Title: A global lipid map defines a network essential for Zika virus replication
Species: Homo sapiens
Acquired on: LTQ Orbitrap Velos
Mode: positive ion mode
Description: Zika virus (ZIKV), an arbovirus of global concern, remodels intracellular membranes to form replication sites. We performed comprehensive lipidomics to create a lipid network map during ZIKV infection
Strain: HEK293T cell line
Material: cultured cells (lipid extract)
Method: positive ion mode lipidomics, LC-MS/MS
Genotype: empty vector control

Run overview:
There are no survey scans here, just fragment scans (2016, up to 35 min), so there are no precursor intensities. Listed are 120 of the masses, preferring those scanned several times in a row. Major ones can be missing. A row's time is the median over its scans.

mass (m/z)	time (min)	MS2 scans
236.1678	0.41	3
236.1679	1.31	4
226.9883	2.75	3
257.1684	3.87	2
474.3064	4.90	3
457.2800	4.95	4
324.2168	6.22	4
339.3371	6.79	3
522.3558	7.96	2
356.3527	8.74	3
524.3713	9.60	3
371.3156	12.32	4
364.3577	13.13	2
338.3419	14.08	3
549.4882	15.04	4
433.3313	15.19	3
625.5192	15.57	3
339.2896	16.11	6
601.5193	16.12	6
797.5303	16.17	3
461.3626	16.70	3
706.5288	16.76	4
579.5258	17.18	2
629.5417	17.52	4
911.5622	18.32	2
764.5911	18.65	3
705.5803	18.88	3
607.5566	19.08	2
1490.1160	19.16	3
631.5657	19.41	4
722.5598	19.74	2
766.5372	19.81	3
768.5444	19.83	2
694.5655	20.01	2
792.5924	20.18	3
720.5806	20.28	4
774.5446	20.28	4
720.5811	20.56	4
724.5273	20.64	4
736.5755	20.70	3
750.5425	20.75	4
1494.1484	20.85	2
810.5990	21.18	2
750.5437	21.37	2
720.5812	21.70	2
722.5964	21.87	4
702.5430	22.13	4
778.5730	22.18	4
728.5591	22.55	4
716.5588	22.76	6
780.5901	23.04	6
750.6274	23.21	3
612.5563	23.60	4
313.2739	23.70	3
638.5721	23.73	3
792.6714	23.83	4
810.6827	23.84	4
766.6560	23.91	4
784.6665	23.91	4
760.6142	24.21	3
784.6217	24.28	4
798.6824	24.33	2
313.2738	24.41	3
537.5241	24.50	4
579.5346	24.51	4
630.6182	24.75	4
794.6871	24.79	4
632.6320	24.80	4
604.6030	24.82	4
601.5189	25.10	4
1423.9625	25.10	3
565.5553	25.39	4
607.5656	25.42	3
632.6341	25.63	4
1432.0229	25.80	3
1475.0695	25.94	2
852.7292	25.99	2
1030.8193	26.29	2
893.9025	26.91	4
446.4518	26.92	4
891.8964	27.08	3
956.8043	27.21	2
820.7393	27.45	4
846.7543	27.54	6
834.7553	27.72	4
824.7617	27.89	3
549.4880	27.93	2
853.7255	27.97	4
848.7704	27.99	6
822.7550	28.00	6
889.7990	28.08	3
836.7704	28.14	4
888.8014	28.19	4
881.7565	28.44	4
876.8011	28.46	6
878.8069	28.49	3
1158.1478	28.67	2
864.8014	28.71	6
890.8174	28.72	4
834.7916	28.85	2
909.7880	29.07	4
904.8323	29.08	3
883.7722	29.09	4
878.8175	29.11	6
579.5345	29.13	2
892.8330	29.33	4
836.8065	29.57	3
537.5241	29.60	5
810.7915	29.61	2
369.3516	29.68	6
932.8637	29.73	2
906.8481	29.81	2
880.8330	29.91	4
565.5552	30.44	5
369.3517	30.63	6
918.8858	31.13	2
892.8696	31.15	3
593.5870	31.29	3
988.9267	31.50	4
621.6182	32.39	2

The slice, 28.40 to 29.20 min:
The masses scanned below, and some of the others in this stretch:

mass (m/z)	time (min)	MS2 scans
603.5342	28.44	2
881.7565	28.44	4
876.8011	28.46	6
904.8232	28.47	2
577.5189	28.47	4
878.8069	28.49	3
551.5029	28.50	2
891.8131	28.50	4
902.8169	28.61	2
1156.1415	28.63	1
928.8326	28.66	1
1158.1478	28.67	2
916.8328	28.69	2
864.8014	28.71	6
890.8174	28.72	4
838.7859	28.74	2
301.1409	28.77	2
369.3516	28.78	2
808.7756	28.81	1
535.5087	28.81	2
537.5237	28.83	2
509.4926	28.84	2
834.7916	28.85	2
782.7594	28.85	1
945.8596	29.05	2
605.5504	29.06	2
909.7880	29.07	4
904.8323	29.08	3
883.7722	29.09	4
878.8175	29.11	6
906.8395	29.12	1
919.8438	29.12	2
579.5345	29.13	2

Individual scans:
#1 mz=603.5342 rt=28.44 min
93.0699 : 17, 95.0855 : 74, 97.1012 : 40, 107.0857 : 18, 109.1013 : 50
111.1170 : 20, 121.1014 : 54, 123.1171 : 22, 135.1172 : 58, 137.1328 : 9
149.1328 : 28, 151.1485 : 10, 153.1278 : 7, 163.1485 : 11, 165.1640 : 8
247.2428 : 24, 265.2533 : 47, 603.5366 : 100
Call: Ion formula C39H71O4+; adduct and structure open. Estimated probability 1.00.
Peak assignments:
93.0699 C7H9+
95.0855 C7H11+
97.1012 C7H13+
107.0857 C8H11+
109.1013 C8H13+
111.1170 C8H15+
121.1014 C9H13+
123.1171 C9H15+
135.1172 C10H15+
137.1328 C10H17+
149.1328 C11H17+
151.1485 C11H19+
153.1278 C10H17O+
163.1485 C12H19+
165.1640 C12H21+
247.2428 C18H31+
265.2533 C18H33O+
603.5366 C39H71O4+ (precursor)

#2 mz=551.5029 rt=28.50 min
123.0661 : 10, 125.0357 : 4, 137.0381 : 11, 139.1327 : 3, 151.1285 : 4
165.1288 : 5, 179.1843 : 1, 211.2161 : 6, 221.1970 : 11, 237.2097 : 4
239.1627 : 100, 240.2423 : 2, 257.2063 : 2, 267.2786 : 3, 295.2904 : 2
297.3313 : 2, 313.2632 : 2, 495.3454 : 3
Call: Ion formula C35H67O4+; adduct and structure open. This scan alone may not settle the call.

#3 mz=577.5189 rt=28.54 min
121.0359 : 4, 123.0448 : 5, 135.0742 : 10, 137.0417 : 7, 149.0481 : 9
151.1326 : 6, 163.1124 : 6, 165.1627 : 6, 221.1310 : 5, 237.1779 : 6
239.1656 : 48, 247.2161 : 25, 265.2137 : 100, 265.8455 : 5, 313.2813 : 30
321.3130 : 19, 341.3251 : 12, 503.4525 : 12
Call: Ion formula C37H69O4+; adduct and structure open. This scan alone may not settle the call.

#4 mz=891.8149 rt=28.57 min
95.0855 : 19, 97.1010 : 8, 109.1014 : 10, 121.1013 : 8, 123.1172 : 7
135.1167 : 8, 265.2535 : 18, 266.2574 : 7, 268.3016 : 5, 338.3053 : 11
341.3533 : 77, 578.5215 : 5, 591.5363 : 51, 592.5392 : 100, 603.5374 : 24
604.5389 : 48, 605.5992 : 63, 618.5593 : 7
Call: Fragments with one fitting formula: 135.1167 C10H15+, 123.1172 C9H15+, 121.1013 C9H13+, 109.1014 C8H13+, 97.1010 C7H13+, 95.0855 C7H11+.

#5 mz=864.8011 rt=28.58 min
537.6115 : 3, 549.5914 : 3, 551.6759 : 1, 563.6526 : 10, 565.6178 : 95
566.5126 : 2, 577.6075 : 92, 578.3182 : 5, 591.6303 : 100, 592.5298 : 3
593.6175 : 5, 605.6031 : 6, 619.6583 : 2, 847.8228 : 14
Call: Ion formula C54H106NO6+; adduct and structure open. Estimated probability 0.98. Class: Glycerolipids. This scan alone may not settle the call.

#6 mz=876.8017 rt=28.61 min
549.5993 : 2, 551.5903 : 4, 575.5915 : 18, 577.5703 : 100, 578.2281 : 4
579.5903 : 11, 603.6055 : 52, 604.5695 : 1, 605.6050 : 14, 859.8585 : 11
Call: Best ion formula, uncertain: C55H106NO6+. Some main peaks are unassigned, so the spectrum may be mixed.

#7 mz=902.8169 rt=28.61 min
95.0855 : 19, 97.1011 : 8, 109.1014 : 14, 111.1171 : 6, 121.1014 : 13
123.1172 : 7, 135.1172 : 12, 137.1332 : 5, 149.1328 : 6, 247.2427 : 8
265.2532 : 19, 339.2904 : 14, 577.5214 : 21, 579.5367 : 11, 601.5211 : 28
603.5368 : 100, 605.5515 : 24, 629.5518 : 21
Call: [M+NH4]+ of TG 54:3, C57H104O6 (rule-based lipid annotation). Only the total of carbons and double bonds is known.
Peak assignments:
95.0855 C7H11+
97.1011 C7H13+
109.1014 C8H13+
111.1171 C8H15+
121.1014 C9H13+
123.1172 C9H15+
135.1172 C10H15+
137.1332 C10H17+
149.1328 C11H17+
247.2427 C18H31+
265.2532 C18H33O+
339.2904 C21H39O3+
577.5214 C37H69O4+
579.5367 C37H71O4+
601.5211 C39H69O4+
603.5368 C39H71O4+
605.5515 C39H73O4+
629.5518 C41H73O4+

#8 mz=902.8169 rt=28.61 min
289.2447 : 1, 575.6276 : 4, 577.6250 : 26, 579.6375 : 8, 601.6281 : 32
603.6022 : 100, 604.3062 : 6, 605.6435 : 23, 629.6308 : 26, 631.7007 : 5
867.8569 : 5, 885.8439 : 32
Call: Ion formula C57H108NO6+; adduct and structure open.

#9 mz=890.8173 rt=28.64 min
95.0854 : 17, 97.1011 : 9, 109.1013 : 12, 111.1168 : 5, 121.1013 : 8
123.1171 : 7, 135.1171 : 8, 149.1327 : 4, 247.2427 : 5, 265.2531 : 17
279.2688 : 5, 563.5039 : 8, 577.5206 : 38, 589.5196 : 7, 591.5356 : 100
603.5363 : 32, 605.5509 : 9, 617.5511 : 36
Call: Level 3: TG 53:2 | C56H104O6 | [M+NH4]+.
Peak assignments:
95.0854 C7H11+
97.1011 C7H13+
109.1013 C8H13+
111.1168 C8H15+
121.1013 C9H13+
123.1171 C9H15+
135.1171 C10H15+
149.1327 C11H17+
247.2427 C18H31+
265.2531 C18H33O+
279.2688 C19H35O+
563.5039 C36H67O4+
577.5206 C37H69O4+
589.5196 C38H69O4+
591.5356 C38H71O4+
603.5363 C39H71O4+
605.5509 C39H73O4+
617.5511 C40H73O4+

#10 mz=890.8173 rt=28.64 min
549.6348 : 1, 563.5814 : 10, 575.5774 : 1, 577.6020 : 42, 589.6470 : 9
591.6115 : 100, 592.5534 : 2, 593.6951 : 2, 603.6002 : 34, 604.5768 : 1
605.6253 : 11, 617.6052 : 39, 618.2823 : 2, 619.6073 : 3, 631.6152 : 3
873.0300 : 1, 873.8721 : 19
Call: Best ion formula, uncertain: C56H108NO6+. This scan alone may not settle the call.

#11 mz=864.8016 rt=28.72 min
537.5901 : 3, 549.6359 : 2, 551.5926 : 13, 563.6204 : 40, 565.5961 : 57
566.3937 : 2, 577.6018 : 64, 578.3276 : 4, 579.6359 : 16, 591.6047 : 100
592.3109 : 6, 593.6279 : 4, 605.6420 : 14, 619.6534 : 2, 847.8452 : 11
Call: Ion formula C54H106NO6+; adduct and structure open. This scan alone may not settle the call.

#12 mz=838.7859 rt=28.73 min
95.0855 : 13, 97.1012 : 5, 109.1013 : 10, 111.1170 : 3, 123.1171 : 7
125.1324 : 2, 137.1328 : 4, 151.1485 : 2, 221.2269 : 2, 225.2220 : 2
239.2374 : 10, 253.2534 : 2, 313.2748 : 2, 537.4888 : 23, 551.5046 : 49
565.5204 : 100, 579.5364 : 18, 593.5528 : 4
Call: triacylglycerol; TG 49:0; C52H100O6; [M+NH4]+. Sum composition; the individual chains are not resolved.
Peak assignments:
95.0855 C7H11+
97.1012 C7H13+
109.1013 C8H13+
123.1171 C9H15+
137.1328 C10H17+
239.2374 C16H31O+
537.4888 C34H65O4+
551.5046 C35H67O4+
565.5204 C36H69O4+
579.5364 C37H71O4+

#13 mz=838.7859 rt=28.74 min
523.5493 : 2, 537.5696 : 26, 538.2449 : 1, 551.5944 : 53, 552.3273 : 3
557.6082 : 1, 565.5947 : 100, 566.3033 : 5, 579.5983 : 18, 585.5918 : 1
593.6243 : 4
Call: Best ion formula, uncertain: C52H104NO6+.

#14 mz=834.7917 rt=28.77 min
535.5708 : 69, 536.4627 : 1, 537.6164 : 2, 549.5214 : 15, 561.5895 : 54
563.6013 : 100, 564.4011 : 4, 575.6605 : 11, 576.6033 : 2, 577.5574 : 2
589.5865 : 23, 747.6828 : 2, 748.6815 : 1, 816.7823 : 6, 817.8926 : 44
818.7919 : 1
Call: Best ion formula, uncertain: C53H104NO5+. Estimated probability 0.77.
Peak assignments:
816.7823 C53H102NO4+ (loss of H2O)
Candidates for C53H103NO5 [M+H]+, with the chance of each:
CCCCCCCCCCCCCC(=O)OCCCCCCCCCCCCCC=CCCCCCCCCCC(=O)NC(CO)C(O)CCCCCCCCCCC (4%)
CCCCCCCCCCCCCC(=O)OCCCCCCCCCCCCC=CCCCCCCCCCC(=O)NC(CO)C(O)CCCCCCCCCCCC (4%)
CCCCCCCCCCCCCCCCCCCCC(O)C(CO)NC(=O)CCCCCC=CCCCCCCCCOC(=O)CCCCCCCCCCCCC (3%)
CCCCCCCCCCCCCCCCCCCCCCCCC(O)C(CO)NC(=O)CCCC=CCCCCCCOC(=O)CCCCCCCCCCCCC (3%)
CCCCCCCCCCCCCCCCCCCCCC(O)C(CO)NC(=O)CCCCCCCC=CCCCCCOC(=O)CCCCCCCCCCCCC (3%)
none of these (83%)

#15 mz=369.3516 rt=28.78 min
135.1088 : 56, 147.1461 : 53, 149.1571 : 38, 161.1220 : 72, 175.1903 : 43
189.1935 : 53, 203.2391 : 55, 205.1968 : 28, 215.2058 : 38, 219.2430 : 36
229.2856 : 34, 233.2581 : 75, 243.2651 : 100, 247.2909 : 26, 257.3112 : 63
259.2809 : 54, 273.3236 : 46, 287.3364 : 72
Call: Ion formula C27H45+; adduct and structure open. This scan alone may not settle the call. Some main peaks are unassigned, so the spectrum may be mixed.

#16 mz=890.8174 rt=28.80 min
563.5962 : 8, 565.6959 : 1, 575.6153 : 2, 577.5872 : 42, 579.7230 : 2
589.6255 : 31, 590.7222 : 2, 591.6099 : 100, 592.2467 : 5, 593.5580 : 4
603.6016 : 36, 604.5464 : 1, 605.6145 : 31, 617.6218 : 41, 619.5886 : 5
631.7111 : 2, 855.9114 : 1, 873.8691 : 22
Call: Ion formula C56H108NO6+; adduct and structure open. This scan alone may not settle the call.

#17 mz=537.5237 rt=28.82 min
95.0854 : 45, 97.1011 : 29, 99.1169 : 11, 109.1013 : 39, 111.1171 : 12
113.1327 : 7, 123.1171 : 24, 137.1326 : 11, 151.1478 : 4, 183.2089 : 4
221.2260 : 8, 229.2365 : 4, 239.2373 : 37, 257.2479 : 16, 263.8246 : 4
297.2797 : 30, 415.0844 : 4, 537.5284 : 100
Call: Formula candidates: C35H69O3+ 0.86. The first would be C35H68O3 as [M+H]+. If C35H69O3+: fragments: 297.2797 C19H37O2+, 257.2479 C16H33O2+, 239.2373 C16H31O+, 221.2260 C16H29+, 151.1478 C11H19+, 137.1326 C10H17+, 123.1171 C9H15+, 113.1327 C8H17+, 111.1171 C8H15+, 109.1013 C8H13+, 99.1169 C7H15+, 97.1011 C7H13+, 95.0854 C7H11+.

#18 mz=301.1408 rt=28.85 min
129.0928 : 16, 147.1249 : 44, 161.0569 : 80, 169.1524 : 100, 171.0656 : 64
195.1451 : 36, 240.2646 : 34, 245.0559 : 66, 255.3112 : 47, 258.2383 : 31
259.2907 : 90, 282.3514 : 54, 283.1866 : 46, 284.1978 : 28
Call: Best ion formula, uncertain: C16H22NaO4+. This scan alone may not settle the call.

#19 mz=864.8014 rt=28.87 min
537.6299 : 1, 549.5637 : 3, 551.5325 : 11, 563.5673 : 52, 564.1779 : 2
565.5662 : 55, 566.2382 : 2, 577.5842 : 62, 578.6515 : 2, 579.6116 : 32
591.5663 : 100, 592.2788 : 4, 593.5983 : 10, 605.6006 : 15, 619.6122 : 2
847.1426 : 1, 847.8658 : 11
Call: Ion formula C54H106NO6+; adduct and structure open. This scan alone may not settle the call.

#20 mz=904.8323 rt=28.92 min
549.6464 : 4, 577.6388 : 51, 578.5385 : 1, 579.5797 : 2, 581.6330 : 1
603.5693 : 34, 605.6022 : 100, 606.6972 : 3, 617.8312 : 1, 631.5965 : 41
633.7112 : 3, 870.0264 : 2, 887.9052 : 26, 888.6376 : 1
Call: Best ion formula, uncertain: C57H110NO6+.

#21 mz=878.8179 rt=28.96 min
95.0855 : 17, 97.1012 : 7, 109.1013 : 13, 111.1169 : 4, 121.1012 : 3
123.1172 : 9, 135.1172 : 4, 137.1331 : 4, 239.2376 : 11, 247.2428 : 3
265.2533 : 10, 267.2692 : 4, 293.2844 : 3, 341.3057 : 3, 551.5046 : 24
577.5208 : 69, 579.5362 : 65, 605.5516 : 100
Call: Lipid: TG 52:1 (C55H104O6, [M+NH4]+).
Peak assignments:
95.0855 C7H11+
97.1012 C7H13+
109.1013 C8H13+
123.1172 C9H15+
137.1331 C10H17+
239.2376 C16H31O+
265.2533 C18H33O+
267.2692 C18H35O+
551.5046 C35H67O4+
577.5208 C37H69O4+
579.5362 C37H71O4+
605.5516 C39H73O4+

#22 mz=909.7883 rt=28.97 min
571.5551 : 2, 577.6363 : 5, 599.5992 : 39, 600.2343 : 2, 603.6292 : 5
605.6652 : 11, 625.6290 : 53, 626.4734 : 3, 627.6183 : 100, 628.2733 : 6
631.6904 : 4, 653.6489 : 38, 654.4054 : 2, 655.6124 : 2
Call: Ion formula C57H106NaO6+; adduct and structure open. This scan alone may not settle the call.

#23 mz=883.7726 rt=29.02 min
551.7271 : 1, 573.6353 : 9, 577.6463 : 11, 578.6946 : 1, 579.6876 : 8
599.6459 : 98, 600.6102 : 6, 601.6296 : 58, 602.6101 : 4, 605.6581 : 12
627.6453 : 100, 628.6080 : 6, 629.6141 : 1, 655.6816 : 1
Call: Appears at about the same time as scan 21, and together they fit one molecule, C55H104O6, as [M+NH4]+ there and [M+Na]+ here. That would make the ion C55H104NaO6+.
Peak assignments:
573.6353 C41H81+
601.6296 C42H81O+
627.6453 C44H83O+

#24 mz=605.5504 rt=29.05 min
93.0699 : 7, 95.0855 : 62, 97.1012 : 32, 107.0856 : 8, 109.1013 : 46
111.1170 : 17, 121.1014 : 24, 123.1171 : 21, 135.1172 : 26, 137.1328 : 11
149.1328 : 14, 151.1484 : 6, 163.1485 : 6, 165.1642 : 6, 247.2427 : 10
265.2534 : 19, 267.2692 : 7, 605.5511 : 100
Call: Ion formula C39H73O4+; adduct and structure open. Estimated probability 0.96. Class: Glycerolipids.
Peak assignments:
93.0699 C7H9+
95.0855 C7H11+
97.1012 C7H13+
107.0856 C8H11+
109.1013 C8H13+
111.1170 C8H15+
121.1014 C9H13+
123.1171 C9H15+
135.1172 C10H15+
137.1328 C10H17+
149.1328 C11H17+
151.1484 C11H19+
163.1485 C12H19+
165.1642 C12H21+
247.2427 C18H31+
265.2534 C18H33O+
267.2692 C18H35O+
605.5511 C39H73O4+ (precursor)

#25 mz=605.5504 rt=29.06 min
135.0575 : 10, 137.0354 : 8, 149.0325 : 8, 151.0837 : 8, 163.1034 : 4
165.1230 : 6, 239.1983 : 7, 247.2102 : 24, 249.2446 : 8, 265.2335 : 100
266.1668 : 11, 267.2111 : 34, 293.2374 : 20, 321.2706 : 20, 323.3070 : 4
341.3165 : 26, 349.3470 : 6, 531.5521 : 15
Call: Best ion formula, uncertain: C39H73O4+.

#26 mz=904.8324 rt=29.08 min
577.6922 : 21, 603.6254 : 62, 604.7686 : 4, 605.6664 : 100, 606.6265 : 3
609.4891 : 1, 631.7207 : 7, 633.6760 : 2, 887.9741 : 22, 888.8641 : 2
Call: Best ion formula, uncertain: C57H110NO6+.

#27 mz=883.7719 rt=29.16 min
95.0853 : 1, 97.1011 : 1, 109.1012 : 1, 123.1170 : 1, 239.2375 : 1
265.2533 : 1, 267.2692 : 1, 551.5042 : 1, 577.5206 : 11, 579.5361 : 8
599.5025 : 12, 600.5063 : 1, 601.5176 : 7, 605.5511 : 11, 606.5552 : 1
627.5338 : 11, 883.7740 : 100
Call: Appears at about the same time as scan 21, and together they fit one molecule, C55H104O6, as [M+NH4]+ there and [M+Na]+ here. The ion is then C55H104NaO6+.
Peak assignments:
95.0853 C7H11+
97.1011 C7H13+
109.1012 C8H13+
123.1170 C9H15+
239.2375 C16H31O+
265.2533 C18H33O+
267.2692 C18H35O+
551.5042 C35H67O4+
577.5206 C37H69O4+
579.5361 C37H71O4+
599.5025 C37H68NaO4+
601.5176 C37H70NaO4+
605.5511 C39H73O4+
627.5338 C39H72NaO4+
883.7740 C55H104NaO6+ (precursor)

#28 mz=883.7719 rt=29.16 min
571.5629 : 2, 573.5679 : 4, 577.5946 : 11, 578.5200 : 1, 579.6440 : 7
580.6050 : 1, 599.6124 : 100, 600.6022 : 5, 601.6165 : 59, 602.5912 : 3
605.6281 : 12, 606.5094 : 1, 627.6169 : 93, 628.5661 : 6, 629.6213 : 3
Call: This mass peaks at the same time as that of scan 21, and the two masses fit one molecule, C55H104O6, as [M+NH4]+ there and [M+Na]+ here. That would make the ion C55H104NaO6+.

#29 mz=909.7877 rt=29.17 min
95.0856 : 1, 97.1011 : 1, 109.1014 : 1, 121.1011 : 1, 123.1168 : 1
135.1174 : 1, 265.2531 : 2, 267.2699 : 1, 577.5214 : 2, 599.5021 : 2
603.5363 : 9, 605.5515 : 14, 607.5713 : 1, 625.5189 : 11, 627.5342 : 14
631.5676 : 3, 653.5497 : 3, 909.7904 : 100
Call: Ion C57H106NaO6+, likely [M+Na]+ of C57H106O6; structure open. Estimated probability 0.93. Class: Glycerolipids.
Peak assignments:
95.0856 C7H11+
97.1011 C7H13+
109.1014 C8H13+
121.1011 C9H13+
123.1168 C9H15+
135.1174 C10H15+
265.2531 C18H33O+
577.5214 C37H69O4+
599.5021 C37H68NaO4+
603.5363 C39H71O4+
605.5515 C39H73O4+
625.5189 C39H70NaO4+
631.5676 C41H75O4+
653.5497 C41H74NaO4+
909.7904 C57H106NaO6+ (precursor)

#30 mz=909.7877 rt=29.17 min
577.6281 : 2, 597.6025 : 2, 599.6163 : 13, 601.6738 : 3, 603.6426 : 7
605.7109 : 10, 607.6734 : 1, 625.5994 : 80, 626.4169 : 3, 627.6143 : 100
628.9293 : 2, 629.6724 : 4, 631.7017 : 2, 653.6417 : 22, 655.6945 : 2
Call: Ion formula C57H106NaO6+; adduct and structure open. This scan alone may not settle the call.

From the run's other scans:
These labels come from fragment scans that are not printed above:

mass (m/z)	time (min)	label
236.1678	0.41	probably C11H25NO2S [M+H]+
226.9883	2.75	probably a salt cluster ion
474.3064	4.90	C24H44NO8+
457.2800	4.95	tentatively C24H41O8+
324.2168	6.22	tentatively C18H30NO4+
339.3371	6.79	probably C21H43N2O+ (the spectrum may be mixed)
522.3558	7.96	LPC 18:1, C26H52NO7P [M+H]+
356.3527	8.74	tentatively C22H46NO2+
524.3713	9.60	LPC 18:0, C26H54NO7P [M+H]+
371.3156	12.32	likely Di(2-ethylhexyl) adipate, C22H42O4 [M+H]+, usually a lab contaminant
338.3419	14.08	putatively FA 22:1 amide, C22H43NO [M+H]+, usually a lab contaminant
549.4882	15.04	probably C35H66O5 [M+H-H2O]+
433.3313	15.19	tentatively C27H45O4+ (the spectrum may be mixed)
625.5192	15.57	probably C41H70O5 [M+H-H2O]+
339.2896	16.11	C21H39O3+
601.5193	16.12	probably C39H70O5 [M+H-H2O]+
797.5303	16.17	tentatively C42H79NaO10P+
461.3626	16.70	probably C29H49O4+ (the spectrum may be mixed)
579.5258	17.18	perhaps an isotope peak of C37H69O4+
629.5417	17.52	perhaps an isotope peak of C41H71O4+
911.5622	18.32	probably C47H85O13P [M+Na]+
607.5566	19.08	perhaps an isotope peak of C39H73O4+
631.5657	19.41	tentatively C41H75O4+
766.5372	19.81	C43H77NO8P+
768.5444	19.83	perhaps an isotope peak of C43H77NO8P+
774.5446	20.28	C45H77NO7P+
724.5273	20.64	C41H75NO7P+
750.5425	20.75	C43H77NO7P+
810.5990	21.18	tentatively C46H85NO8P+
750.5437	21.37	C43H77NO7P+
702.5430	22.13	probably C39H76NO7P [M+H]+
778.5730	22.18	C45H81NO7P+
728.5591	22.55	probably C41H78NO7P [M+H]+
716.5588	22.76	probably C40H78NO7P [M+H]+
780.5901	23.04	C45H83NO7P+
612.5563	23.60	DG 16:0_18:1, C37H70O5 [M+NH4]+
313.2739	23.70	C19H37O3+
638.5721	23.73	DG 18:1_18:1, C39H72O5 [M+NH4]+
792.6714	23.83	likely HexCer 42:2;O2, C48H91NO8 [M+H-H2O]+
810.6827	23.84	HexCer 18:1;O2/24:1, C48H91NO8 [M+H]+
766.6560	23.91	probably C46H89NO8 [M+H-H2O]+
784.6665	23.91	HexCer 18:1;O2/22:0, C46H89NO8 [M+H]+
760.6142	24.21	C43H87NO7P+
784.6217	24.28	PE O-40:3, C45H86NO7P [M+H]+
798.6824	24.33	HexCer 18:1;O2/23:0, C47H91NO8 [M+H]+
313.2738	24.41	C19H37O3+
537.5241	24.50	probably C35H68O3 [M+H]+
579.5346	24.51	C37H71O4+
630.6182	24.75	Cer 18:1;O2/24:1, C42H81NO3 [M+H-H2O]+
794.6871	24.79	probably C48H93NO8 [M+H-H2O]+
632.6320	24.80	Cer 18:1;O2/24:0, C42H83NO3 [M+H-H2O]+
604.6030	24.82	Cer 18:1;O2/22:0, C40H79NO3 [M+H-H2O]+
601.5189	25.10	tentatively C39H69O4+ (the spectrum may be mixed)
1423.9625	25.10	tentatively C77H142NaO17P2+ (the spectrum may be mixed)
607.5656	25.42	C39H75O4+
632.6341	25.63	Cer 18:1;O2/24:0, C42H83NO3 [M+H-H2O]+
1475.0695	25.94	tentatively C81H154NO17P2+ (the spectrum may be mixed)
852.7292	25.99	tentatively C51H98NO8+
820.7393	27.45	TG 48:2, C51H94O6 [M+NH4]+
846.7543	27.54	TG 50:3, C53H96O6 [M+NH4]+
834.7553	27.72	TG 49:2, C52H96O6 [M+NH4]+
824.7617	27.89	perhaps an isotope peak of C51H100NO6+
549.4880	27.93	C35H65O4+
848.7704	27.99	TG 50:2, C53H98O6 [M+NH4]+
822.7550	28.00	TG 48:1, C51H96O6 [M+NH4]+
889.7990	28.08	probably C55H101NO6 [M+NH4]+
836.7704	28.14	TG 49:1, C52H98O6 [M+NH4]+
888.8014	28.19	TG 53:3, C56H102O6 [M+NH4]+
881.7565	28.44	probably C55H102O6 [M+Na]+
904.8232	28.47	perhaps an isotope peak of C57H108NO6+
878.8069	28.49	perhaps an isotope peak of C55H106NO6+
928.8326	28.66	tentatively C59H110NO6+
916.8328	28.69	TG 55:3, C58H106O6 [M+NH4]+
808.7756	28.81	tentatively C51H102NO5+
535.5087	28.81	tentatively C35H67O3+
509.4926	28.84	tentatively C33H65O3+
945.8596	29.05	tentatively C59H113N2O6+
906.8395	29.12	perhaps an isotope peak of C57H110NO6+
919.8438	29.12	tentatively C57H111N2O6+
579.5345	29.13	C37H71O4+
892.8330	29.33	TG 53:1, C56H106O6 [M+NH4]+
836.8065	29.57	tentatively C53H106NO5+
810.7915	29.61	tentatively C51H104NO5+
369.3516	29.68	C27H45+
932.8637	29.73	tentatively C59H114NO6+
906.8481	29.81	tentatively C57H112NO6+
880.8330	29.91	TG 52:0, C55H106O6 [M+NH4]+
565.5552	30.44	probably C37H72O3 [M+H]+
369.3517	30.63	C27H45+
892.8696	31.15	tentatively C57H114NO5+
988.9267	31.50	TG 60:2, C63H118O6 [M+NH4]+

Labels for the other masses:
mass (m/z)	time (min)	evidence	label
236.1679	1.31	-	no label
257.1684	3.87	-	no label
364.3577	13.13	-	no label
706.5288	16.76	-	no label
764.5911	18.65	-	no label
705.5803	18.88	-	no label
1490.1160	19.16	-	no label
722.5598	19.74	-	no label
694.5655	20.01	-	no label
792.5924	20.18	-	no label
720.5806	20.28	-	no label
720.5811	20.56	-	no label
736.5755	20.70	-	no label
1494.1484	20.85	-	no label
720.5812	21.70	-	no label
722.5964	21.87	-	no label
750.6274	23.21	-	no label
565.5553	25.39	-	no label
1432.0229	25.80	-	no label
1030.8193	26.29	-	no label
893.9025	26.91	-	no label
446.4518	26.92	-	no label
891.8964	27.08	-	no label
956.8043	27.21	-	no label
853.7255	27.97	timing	probably [M+Na]+ of the molecule that gives 848.7704 (TG 50:2)
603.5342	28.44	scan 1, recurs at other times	C39H71O4+ (perhaps background, or a peak's tail)
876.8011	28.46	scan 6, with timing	probably [M+NH4]+ of the molecule that gives 881.7565 (C55H102O6)
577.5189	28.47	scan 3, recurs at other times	probably C37H69O4+ (perhaps background, or a peak's tail)
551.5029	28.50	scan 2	probably C35H67O4+
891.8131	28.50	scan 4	no label
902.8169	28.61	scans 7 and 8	TG 54:3, C57H104O6 [M+NH4]+
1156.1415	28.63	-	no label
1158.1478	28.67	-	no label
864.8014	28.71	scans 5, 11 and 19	probably C54H106NO6+
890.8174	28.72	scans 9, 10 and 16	TG 53:2, C56H104O6 [M+NH4]+
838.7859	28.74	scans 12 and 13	TG 49:0, C52H100O6 [M+NH4]+
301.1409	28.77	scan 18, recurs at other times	tentatively C16H22NaO4+ (perhaps background, or a peak's tail)
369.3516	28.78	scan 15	probably C27H45+ (the spectrum may be mixed)
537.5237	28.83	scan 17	no label
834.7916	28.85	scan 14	tentatively C53H104NO5+
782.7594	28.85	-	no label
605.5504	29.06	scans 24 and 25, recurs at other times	C39H73O4+ (perhaps background, or a peak's tail)
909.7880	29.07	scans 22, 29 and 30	probably C57H106O6 [M+Na]+
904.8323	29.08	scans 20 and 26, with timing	probably [M+NH4]+ of the molecule that gives 909.7880 (C57H106O6)
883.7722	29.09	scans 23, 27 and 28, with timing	probably [M+Na]+ of the molecule that gives 878.8175 (TG 52:1)
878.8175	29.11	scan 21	TG 52:1, C55H104O6 [M+NH4]+
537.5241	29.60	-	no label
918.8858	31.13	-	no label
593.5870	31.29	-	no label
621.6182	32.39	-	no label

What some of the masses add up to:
- At 27.99 min, 2 masses probably come from one molecule, TG 50:2 (C53H98O6): 848.7704 [M+NH4]+ and 853.7255 [M+Na]+.
- At 28.44 min, 2 masses probably come from one molecule, C55H102O6: 881.7565 [M+Na]+ and 876.8011 [M+NH4]+.
- At 29.07 min, 2 masses probably come from one molecule, C57H106O6: 909.7880 [M+Na]+ and 904.8323 [M+NH4]+.
- At 29.11 min, 2 masses probably come from one molecule, TG 52:1 (C55H104O6): 878.8175 [M+NH4]+ and 883.7722 [M+Na]+.